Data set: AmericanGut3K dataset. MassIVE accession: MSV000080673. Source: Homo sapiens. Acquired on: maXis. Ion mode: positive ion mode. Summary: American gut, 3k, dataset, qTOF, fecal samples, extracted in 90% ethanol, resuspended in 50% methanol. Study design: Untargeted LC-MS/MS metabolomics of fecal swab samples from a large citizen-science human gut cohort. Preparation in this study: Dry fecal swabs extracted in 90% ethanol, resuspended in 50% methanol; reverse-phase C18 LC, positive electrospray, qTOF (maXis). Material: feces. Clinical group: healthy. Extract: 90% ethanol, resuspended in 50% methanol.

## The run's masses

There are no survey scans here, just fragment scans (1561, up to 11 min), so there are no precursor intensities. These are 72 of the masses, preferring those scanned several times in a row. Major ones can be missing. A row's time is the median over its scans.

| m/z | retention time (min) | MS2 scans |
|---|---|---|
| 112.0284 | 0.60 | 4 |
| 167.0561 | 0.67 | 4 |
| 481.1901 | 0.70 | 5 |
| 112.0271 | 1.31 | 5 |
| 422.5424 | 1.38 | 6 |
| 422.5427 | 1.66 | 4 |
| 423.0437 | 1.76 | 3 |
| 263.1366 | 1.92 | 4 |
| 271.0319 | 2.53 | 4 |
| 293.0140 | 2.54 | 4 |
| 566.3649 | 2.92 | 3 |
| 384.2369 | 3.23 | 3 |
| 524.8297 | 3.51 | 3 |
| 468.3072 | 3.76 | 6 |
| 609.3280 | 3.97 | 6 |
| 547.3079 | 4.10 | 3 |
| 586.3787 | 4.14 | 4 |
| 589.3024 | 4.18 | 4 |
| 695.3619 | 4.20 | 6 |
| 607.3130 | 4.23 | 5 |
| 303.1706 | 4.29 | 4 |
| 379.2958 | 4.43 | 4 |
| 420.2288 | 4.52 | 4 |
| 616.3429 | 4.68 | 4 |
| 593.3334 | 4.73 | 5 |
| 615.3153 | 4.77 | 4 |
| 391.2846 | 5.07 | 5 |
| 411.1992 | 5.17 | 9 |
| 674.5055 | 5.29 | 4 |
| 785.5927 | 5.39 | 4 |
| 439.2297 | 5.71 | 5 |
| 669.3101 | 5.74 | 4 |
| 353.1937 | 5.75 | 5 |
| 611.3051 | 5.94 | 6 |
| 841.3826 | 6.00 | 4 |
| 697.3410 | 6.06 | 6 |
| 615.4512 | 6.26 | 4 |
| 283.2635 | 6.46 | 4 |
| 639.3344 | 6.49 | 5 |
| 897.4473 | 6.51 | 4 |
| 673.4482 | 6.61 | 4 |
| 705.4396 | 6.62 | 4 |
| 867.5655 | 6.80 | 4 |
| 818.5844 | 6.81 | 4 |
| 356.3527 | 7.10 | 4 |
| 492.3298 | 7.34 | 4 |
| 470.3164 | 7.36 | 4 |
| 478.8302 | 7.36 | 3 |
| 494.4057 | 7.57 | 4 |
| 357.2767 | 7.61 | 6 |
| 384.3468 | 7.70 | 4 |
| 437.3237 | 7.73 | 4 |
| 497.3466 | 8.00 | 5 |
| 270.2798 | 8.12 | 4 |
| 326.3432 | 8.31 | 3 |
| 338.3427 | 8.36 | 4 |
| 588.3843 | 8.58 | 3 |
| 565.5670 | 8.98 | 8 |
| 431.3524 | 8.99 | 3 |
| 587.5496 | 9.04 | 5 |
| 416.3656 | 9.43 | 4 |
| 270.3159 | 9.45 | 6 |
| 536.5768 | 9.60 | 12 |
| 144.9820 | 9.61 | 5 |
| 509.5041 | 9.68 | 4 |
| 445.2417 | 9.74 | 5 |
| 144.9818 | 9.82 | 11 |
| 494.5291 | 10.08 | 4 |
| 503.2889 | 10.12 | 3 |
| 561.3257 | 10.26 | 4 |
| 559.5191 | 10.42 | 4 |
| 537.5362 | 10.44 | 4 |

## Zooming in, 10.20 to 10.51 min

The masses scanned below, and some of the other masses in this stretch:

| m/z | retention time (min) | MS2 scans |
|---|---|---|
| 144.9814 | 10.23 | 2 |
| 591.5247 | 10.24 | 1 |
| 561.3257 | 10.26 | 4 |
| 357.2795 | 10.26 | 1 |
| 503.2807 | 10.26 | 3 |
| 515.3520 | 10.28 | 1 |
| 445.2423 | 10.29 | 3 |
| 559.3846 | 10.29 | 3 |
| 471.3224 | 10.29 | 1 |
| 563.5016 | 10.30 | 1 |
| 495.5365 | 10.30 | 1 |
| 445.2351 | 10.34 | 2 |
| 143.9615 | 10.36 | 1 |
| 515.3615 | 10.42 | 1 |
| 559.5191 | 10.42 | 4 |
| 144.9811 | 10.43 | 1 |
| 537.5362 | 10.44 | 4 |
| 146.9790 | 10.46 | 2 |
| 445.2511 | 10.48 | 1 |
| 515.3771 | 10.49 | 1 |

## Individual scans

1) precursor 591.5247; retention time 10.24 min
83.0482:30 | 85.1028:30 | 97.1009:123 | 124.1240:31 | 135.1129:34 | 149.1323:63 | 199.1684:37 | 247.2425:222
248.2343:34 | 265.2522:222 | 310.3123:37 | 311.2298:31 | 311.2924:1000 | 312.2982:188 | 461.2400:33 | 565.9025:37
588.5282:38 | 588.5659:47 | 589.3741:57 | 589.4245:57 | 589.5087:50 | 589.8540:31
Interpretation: Small ions: 149.1323 C11H17+, 97.1009 C7H13+. Formula: undetermined. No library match.

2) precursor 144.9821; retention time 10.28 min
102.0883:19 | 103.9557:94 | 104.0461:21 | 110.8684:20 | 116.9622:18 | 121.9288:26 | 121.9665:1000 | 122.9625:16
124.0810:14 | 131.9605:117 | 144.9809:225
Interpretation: Likely inorganic or metal-containing ion. (p = 0.80)

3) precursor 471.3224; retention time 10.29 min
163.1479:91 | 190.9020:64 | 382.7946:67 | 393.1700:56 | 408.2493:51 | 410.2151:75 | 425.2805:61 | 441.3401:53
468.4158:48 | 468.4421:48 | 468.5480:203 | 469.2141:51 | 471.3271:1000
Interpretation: Mass differences fit C2H6O to 425.2805. Small ions: 163.1479 C12H19+. Formula: undetermined. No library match.

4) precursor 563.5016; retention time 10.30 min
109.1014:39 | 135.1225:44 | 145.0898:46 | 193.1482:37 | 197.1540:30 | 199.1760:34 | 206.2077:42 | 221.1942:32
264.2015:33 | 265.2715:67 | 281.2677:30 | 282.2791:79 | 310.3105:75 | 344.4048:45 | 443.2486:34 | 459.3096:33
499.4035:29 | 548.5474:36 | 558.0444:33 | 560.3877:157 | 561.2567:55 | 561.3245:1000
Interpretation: Composition C36H67O4+; not identified further. A better scan would help confirm this. Some main peaks are unassigned, so the spectrum may be mixed.

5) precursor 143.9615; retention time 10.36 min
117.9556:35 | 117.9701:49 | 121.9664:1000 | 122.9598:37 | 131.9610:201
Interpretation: Likely iron adduct ion: FeC2H4N2O2+. A better scan would help confirm this. (p = 0.86)

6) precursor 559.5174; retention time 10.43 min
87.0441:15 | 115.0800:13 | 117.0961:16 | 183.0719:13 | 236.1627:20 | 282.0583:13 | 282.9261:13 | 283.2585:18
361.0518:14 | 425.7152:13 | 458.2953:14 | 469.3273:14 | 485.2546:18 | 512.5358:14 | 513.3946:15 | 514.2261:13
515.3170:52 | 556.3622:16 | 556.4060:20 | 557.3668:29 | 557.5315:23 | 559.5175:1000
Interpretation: Best ion formula, uncertain: C34H68N2NaO2+. This ion alone may not settle the call.

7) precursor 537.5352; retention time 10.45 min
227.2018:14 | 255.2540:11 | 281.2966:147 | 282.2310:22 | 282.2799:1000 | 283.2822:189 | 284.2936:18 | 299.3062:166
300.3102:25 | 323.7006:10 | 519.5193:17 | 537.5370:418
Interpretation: Tentatively N-[2-(hexadecanoylamino)ethyl]hexadecanamide, CCCCCCCCCCCCCCCC(=O)NCCNC(=O)CCCCCCCCCCCCCCC or a related isomer (C34H68N2O2, [M+H]+). (p = 0.68).
Fragment ions: 537.5370 = C34H69N2O2+ precursor; 299.3062 = C18H39N2O+; 282.2799 = C18H36NO+

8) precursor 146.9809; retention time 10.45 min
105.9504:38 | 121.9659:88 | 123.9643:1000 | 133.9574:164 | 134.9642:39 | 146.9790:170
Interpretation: Likely inorganic or metal-containing ion. (p = 0.80)

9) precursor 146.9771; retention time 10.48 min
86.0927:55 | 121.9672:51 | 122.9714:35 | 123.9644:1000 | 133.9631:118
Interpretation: Likely inorganic or metal-containing ion. (p = 0.80)

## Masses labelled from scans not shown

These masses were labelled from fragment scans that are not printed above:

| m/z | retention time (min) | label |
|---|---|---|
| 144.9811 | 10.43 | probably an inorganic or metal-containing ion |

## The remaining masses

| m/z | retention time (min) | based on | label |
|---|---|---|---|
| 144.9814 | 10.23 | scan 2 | probably an inorganic or metal-containing ion |
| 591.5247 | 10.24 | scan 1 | unknown |
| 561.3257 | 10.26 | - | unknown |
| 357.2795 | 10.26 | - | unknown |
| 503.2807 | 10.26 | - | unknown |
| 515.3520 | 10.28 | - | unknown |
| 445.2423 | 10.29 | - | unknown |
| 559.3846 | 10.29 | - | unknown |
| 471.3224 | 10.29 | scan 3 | unknown |
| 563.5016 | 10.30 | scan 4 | probably C36H67O4+ (the spectrum may be mixed) |
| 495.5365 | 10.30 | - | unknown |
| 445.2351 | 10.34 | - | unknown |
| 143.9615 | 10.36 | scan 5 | probably an iron adduct ion |
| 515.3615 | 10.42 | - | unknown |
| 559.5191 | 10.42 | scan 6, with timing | probably [M+Na]+ of the molecule that gives 537.5362 (tentatively N-[2-(hexadecanoylamino)ethyl]hexadecanamide or an isomer), usually a lab contaminant |
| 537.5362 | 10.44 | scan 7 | tentatively N-[2-(hexadecanoylamino)ethyl]hexadecanamide or an isomer, C34H68N2O2 [M+H]+, usually a lab contaminant |
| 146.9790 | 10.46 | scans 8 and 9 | probably an inorganic or metal-containing ion |
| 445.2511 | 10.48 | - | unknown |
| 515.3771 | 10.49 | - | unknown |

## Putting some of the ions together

- At 10.44 min, 2 masses probably come from one molecule, tentatively N-[2-(hexadecanoylamino)ethyl]hexadecanamide or an isomer (C34H68N2O2), usually a lab contaminant: 537.5362 [M+H]+ and 559.5191 [M+Na]+.